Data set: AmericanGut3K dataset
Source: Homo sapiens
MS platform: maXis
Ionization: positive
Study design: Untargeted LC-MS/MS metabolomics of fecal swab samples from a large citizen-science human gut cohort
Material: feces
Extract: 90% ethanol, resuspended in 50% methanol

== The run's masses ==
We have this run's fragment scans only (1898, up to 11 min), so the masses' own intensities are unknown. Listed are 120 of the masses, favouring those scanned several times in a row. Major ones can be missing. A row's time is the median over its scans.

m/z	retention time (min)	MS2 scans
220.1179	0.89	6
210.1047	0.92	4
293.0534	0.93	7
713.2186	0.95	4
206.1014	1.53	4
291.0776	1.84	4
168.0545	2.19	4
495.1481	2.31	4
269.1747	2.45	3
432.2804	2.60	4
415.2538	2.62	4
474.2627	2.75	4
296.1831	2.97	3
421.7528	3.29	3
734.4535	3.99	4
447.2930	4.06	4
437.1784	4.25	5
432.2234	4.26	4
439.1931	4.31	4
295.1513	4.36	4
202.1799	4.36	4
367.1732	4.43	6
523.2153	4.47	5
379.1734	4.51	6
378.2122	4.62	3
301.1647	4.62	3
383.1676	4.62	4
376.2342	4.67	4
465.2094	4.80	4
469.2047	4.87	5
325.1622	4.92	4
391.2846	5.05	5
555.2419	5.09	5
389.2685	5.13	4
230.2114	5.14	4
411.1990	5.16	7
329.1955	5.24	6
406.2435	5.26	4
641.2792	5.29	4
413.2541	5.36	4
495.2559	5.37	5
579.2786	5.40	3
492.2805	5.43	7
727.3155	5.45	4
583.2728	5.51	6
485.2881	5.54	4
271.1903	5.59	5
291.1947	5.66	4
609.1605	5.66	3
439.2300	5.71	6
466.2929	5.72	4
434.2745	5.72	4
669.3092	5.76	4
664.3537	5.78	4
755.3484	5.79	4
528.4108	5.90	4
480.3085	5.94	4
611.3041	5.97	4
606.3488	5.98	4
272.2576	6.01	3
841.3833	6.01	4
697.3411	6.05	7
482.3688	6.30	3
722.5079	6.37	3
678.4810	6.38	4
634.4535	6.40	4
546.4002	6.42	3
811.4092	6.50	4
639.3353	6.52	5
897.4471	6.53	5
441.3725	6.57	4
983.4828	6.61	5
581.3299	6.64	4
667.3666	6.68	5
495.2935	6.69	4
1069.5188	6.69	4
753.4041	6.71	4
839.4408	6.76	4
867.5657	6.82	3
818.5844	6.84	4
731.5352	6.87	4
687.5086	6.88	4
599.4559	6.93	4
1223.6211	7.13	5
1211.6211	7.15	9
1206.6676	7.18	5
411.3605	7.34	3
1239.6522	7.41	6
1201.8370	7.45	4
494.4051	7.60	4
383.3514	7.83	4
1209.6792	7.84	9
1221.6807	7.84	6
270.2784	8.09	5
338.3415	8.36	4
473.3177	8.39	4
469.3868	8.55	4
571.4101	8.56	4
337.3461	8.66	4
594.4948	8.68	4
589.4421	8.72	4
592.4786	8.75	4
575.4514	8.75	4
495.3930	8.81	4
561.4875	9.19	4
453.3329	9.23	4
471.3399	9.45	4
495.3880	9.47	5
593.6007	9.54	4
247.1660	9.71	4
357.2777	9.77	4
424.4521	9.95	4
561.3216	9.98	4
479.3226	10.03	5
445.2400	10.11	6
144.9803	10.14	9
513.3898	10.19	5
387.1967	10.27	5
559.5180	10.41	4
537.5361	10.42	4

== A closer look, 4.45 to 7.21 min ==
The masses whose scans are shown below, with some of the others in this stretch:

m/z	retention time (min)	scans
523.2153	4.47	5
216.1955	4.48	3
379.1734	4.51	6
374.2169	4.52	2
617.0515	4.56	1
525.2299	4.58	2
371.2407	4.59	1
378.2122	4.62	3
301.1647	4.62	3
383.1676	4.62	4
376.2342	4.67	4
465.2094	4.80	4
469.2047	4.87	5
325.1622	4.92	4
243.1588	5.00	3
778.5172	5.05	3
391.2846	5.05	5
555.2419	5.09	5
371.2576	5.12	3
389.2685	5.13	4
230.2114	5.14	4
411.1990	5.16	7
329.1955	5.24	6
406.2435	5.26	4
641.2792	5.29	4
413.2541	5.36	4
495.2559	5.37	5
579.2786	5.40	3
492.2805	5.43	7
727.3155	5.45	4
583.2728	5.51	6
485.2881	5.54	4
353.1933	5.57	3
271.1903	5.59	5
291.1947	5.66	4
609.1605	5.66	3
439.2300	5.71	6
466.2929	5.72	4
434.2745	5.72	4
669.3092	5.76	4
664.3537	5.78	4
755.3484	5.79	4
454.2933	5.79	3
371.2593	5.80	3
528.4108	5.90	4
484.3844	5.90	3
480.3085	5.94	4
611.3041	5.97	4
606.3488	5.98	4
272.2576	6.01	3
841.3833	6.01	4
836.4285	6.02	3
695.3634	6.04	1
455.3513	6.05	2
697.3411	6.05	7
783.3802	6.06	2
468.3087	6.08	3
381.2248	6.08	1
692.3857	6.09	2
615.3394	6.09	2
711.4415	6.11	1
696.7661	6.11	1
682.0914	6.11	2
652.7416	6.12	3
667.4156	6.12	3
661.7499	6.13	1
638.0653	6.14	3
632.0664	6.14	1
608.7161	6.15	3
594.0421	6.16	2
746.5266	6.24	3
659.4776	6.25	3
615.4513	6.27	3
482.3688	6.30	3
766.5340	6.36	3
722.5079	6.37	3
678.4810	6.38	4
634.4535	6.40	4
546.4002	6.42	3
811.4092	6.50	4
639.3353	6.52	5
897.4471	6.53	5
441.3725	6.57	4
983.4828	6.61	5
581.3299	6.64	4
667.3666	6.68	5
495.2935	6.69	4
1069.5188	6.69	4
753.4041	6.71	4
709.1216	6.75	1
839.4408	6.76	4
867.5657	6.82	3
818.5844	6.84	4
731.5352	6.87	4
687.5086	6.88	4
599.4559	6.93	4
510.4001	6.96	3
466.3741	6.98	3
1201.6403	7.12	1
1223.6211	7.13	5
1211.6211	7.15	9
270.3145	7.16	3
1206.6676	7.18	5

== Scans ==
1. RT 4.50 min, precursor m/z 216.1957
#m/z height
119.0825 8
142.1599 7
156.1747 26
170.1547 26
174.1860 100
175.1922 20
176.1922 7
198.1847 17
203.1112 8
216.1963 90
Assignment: Ion formula C12H26NO2+; adduct and structure open. This scan alone may not settle the call.

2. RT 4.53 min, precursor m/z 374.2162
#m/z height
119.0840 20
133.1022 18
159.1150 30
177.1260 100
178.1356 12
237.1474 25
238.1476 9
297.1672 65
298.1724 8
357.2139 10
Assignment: Ion formula C18H32NO7+; adduct and structure open. This scan alone may not settle the call. Estimated probability 0.95.
Annotated peaks:
  177.1260 = C12H17O+ (C6H15NO6 lost)
  178.1356 = C12H18O+•
  237.1474 = C14H21O3+ (C4H11NO4 lost)
  297.1672 = C16H25O5+ (C2H7NO2 lost)
  357.2139 = C18H31NO6+•

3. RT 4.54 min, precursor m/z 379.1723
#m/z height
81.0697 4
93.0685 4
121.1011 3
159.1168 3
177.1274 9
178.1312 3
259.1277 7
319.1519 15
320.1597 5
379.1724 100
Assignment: Tentative composition C18H28NaO7+.

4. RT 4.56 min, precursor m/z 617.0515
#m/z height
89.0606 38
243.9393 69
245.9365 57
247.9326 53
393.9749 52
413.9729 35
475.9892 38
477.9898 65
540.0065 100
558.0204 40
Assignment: Likely inorganic or metal-containing ion. This scan alone may not settle the call. Estimated probability 0.63.

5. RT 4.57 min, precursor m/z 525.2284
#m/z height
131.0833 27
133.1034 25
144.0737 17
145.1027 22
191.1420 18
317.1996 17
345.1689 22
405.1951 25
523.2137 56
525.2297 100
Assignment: Tentative composition C24H38NaO11+. This scan alone may not settle the call.

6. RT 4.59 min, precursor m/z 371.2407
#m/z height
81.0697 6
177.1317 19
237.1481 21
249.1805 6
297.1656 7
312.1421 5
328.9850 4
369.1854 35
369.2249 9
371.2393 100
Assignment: Small ions: 81.0697 C6H9+. Formula: undetermined. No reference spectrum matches.

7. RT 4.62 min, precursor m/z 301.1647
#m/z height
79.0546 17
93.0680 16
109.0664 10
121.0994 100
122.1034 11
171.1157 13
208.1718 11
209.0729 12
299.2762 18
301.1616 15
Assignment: Tentative composition C15H25O6+. This scan alone may not settle the call. Some main peaks are unassigned, so the spectrum may be mixed.

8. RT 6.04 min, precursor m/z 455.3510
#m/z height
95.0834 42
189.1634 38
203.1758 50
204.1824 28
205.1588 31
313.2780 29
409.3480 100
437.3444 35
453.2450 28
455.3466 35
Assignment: Ion formula C30H47O3+; adduct and structure open.

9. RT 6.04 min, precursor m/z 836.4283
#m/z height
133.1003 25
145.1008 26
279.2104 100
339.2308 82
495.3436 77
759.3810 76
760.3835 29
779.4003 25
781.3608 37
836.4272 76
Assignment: Small ions: 145.1008 C11H13+. Formula: undetermined. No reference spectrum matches.

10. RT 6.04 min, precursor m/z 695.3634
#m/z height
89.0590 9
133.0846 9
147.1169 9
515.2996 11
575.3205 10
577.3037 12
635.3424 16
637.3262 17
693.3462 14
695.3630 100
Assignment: Tentative composition C36H55O13+. This scan alone may not settle the call.

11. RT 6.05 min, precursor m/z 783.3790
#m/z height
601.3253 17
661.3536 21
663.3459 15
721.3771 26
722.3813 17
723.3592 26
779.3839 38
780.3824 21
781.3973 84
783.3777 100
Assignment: Losses from the precursor: C2H4O2 to 723.3592. Formula: undetermined. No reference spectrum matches.

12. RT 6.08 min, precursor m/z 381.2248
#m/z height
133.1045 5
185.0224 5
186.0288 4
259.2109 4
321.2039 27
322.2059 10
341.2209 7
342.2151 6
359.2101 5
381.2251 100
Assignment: Tentative composition C19H34NaO6+.

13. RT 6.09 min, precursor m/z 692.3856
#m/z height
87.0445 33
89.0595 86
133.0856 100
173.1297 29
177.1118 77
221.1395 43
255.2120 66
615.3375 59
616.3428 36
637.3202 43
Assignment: Tentative composition C33H58NO14+. This scan alone may not settle the call. Estimated probability 0.79.
Annotated peaks:
  87.0445 = C4H7O2+
  89.0595 = C4H9O2+
  221.1395 = C13H19NO2+•
  615.3375 = C31H51O12+ (C2H7NO2 lost)
  616.3428 = C31H52O12+•

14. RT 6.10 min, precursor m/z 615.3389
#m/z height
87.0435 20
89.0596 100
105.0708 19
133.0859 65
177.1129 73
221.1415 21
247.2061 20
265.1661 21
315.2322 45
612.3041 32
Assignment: Tentative composition C31H51O12+. This scan alone may not settle the call. Estimated probability 0.75.
Annotated peaks:
  87.0435 = C4H7O2+
  89.0596 = C4H9O2+
  247.2061 = C17H27O+
  315.2322 = C21H31O2+

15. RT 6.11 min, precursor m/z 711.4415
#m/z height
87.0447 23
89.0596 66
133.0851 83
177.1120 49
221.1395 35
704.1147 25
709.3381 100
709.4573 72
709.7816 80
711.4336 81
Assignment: Small ions: 89.0596 C4H9O2+, 87.0447 C4H7O2+. Formula: undetermined. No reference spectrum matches.

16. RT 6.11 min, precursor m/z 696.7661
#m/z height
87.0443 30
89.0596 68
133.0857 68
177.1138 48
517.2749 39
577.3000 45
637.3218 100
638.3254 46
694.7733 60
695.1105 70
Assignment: Small ions: 89.0596 C4H9O2+, 87.0443 C4H7O2+. Formula: undetermined. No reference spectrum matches.

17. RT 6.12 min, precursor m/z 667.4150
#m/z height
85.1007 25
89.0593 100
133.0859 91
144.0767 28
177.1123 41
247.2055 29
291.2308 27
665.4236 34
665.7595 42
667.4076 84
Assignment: Small ions: 89.0593 C4H9O2+, 85.1007 C6H13+. Formula: undetermined. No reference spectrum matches.

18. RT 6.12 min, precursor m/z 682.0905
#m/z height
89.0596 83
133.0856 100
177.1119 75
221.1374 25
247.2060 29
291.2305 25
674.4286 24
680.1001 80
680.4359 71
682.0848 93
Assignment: Small ions: 89.0596 C4H9O2+. Formula: undetermined. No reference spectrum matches.

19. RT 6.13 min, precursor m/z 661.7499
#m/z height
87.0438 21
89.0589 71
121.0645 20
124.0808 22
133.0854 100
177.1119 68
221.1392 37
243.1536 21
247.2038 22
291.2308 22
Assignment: Small ions: 89.0589 C4H9O2+, 87.0438 C4H7O2+. Formula: undetermined. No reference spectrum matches.

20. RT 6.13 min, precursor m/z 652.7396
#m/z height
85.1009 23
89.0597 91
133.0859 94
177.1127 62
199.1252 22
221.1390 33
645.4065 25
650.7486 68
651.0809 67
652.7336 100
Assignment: Small ions: 89.0597 C4H9O2+, 85.1009 C6H13+. Formula: undetermined. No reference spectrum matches.

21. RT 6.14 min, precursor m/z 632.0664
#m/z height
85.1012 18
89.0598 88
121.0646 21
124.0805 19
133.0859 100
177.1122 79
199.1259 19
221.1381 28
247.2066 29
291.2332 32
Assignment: Small ions: 89.0598 C4H9O2+, 85.1012 C6H13+. Formula: undetermined. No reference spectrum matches.

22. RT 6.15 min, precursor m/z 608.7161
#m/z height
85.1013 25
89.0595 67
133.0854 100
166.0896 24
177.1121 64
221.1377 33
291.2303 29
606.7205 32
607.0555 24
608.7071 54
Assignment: Small ions: 89.0595 C4H9O2+, 85.1013 C6H13+. Formula: undetermined. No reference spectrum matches.

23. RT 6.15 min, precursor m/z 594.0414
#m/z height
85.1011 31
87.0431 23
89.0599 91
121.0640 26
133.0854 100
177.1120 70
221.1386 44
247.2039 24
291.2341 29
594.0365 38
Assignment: Small ions: 89.0599 C4H9O2+, 87.0431 C4H7O2+, 85.1011 C6H13+. Formula: undetermined. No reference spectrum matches.

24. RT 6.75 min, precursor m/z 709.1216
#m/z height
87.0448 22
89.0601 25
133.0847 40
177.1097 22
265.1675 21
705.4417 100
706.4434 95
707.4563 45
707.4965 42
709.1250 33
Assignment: Small ions: 89.0601 C4H9O2+, 87.0448 C4H7O2+. Formula: undetermined. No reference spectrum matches.

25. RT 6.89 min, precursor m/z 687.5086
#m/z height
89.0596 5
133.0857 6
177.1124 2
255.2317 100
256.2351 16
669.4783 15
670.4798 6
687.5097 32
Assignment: C35H73O12+; most likely C35H72O12 as [M+H]+. No structure assigned. Estimated probability 0.72. Class: Organooxygen compounds. The selected precursor is its M+2 isotope peak.

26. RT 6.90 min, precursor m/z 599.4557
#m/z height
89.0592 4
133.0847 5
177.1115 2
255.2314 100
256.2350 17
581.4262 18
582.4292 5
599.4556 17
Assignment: Tentative composition C31H65O10+. The selected precursor is its M+2 isotope peak. Estimated probability 0.68.

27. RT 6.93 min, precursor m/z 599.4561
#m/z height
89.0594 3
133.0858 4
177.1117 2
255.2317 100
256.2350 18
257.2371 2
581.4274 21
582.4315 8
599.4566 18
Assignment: Tentative composition C31H65O10+. The selected precursor is its M+2 isotope peak. Estimated probability 0.53.

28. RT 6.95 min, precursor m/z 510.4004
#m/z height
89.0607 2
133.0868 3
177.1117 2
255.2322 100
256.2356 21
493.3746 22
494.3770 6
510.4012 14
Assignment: [M+NH4]+ of C26H52O8; a weak lead is CCCCCCCCCCCCCC(=O)OCCOCCOCCOCCOCCOCCO or something close to it. Estimated probability 0.60. Class: Fatty Acyls.
Annotated peaks:
  255.2322 = C16H31O2+
  493.3746 = C26H53O8+ (NH3 lost)
  510.4012 = C26H56NO8+ precursor

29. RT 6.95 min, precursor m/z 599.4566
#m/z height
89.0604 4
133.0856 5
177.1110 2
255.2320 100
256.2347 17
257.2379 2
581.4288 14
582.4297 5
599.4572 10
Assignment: Tentative composition C40H59N2O2+. The call may need more than this one scan. Estimated probability 0.52.
Candidates for C20H29NO [2M+H]+, with the chance of each:
  2-Undecyl-4(1H)-quinolinone, CCCCCCCCCCCc1cc(=O)c2ccccc2[nH]1 0.28
  other 0.72
Annotated peaks:
  255.2320 = C16H31O2+
  599.4572 = C40H59N2O2+ precursor

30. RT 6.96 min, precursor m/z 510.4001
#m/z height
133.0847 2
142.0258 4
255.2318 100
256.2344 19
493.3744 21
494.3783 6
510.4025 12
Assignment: [M+NH4]+ of C26H52O8; a weak lead is CCCCCCCCCCCCCC(=O)OCCOCCOCCOCCOCCOCCO or something close to it. Estimated probability 0.60. Class: Fatty Acyls.
Annotated peaks:
  255.2318 = C16H31O2+
  493.3744 = C26H53O8+ (NH3 lost)
  510.4025 = C26H56NO8+ precursor

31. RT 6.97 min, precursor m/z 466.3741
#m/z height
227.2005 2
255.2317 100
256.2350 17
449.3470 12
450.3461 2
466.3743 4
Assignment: [M+NH4]+ of C24H48O7; a weak lead is CCCCCCCCCCCCCC(=O)OCCOCCOCCOCCOCCO or something close to it. Estimated probability 0.67. Class: Fatty Acyls.
Annotated peaks:
  255.2317 = C16H31O2+
  449.3470 = C24H49O7+ (NH3 lost)
  466.3743 = C24H52NO7+ precursor

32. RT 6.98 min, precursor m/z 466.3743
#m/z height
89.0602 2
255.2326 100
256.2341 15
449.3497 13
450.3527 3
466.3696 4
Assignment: [M+NH4]+ of C24H48O7; a weak lead is CCCCCCCCCCCCCC(=O)OCCOCCOCCOCCOCCO or something close to it. Estimated probability 0.67. Class: Fatty Acyls.
Annotated peaks:
  255.2326 = C16H31O2+
  466.3696 = C24H52NO7+ precursor

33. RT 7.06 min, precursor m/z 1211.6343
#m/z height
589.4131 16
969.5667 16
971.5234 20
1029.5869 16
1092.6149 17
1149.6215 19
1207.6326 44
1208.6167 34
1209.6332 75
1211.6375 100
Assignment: Formula: undetermined. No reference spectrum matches.

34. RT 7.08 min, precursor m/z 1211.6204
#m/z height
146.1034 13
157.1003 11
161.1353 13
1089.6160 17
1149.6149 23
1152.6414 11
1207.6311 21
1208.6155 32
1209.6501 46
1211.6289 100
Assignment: Small ions: 157.1003 C12H13+. Formula: undetermined. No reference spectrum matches.

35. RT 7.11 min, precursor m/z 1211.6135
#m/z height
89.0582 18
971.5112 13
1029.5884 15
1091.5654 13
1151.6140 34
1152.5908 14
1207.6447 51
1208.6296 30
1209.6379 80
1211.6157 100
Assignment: Formula: undetermined. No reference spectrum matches.

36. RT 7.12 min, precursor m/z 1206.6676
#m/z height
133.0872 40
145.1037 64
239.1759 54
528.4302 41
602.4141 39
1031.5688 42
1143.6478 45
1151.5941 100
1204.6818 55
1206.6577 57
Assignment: Formula: undetermined. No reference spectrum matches.

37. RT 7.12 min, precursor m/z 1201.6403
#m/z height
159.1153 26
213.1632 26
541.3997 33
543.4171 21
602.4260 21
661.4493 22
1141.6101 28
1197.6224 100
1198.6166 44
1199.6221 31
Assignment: Formula: undetermined. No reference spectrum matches.

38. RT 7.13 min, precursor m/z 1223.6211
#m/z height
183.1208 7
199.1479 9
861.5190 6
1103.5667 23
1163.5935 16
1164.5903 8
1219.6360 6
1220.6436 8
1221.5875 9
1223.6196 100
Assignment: Losses from the precursor: C2H4O2 to 1163.5935. Formula: undetermined. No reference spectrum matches.

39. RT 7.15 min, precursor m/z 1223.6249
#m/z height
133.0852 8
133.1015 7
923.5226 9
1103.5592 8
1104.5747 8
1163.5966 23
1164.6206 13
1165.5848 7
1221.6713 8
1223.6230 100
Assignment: Losses from the precursor: C2H4O2 to 1163.5966. Formula: undetermined. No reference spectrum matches.

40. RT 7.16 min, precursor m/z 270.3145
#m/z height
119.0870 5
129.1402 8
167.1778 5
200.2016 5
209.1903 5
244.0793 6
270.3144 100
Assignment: Tentative composition C18H40N+. This scan alone may not settle the call.

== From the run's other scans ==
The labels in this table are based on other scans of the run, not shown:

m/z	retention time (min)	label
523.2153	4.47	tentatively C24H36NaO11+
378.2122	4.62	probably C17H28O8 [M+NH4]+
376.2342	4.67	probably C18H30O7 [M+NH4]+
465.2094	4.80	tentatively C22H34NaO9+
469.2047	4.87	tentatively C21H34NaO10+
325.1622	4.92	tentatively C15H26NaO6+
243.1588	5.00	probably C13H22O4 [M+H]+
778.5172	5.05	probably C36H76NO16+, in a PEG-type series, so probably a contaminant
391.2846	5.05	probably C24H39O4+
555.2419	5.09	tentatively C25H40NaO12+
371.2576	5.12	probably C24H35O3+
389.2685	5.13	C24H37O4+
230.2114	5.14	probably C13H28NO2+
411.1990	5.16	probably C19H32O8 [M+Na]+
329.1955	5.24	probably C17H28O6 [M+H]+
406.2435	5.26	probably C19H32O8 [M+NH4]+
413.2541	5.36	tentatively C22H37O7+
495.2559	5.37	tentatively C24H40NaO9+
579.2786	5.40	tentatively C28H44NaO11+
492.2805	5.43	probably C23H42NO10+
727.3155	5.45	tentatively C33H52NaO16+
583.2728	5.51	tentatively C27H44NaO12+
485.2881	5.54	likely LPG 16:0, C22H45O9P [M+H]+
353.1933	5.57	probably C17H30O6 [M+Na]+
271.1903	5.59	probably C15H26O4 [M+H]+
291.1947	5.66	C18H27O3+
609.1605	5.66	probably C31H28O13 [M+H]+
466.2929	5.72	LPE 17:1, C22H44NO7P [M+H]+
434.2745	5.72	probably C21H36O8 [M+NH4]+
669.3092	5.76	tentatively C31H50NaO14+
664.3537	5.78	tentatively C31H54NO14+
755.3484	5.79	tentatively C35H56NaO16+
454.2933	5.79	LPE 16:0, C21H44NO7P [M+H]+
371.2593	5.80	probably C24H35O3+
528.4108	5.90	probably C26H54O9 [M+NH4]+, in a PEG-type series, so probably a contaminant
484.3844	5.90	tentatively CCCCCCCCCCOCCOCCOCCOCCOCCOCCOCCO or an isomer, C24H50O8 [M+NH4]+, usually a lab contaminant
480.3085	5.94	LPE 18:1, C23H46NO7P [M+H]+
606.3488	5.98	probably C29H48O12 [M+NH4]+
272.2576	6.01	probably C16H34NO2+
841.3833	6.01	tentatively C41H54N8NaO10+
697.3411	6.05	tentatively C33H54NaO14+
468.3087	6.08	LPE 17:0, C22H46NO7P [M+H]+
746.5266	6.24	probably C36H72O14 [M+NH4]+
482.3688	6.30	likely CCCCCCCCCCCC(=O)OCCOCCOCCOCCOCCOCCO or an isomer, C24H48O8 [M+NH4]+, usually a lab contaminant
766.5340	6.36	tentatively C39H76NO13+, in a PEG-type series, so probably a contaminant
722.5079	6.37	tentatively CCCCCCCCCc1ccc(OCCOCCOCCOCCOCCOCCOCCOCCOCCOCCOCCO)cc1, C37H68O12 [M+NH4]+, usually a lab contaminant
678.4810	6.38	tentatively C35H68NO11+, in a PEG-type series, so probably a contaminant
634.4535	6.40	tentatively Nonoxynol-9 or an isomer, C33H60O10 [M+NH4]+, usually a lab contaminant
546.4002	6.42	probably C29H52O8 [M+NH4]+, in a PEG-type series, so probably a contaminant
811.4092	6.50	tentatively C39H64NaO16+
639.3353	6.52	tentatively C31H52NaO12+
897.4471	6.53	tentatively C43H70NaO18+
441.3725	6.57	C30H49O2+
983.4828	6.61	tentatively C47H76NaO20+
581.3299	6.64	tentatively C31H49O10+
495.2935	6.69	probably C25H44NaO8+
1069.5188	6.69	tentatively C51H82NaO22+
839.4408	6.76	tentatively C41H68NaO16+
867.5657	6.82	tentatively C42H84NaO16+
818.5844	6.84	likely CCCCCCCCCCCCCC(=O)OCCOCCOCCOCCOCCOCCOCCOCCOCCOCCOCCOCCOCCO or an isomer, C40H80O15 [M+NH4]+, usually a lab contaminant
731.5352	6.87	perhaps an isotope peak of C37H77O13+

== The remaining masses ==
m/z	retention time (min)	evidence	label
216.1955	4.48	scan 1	probably C12H26NO2+
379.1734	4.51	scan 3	tentatively C18H28NaO7+
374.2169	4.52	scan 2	probably C18H32NO7+
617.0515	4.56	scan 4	probably an inorganic or metal-containing ion
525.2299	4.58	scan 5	tentatively C24H38NaO11+
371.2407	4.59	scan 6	not assigned
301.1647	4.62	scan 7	tentatively C15H25O6+ (the spectrum may be mixed)
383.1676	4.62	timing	probably [M+Na]+ of the molecule that gives 378.2122 (C17H28O8)
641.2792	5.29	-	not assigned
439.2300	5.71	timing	probably [M+Na]+ of the molecule that gives 434.2745 (C21H36O8)
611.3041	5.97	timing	probably [M+Na]+ of the molecule that gives 606.3488 (C29H48O12)
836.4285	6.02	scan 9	not assigned
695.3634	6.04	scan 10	tentatively C36H55O13+
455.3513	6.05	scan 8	probably C30H47O3+
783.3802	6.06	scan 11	not assigned
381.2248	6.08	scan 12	tentatively C19H34NaO6+
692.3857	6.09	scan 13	tentatively C33H58NO14+
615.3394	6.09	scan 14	tentatively C31H51O12+
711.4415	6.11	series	likely an ethoxylated polymer, in a series with steps of C2H4O
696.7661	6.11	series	likely an ethoxylated polymer, in a series with steps of C2H4O
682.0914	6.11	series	likely an ethoxylated polymer, in a series with steps of C2H4O
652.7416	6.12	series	likely an ethoxylated polymer, in a series with steps of C2H4O
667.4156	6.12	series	likely an ethoxylated polymer, in a series with steps of C2H4O
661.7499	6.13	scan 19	not assigned
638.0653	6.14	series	likely an ethoxylated polymer, in a series with steps of C2H4O
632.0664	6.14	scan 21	not assigned
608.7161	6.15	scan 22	not assigned
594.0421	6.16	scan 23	not assigned
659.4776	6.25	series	likely an ethoxylated polymer, in a series with steps of C2H4O
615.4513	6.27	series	likely an ethoxylated polymer, in a series with steps of C2H4O
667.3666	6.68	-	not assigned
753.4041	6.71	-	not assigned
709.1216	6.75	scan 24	not assigned
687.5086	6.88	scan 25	perhaps an isotope peak of C35H73O12+
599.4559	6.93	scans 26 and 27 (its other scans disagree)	perhaps an isotope peak of C31H65O10+
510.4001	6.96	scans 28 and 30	tentatively CCCCCCCCCCCCCC(=O)OCCOCCOCCOCCOCCOCCO or an isomer, C26H52O8 [M+NH4]+, usually a lab contaminant
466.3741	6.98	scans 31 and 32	tentatively CCCCCCCCCCCCCC(=O)OCCOCCOCCOCCOCCO or an isomer, C24H48O7 [M+NH4]+, usually a lab contaminant
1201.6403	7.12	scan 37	not assigned
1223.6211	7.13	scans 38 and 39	not assigned
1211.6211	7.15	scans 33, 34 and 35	not assigned
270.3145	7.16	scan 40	tentatively C18H40N+
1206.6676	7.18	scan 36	not assigned

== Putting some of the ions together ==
- At 4.62 min, 2 masses probably come from one molecule, C17H28O8: 378.2122 [M+NH4]+ and 383.1676 [M+Na]+.
- At 5.72 min, 2 masses probably come from one molecule, C21H36O8: 434.2745 [M+NH4]+ and 439.2300 [M+Na]+.
- At 5.98 min, 2 masses probably come from one molecule, C29H48O12: 606.3488 [M+NH4]+ and 611.3041 [M+Na]+.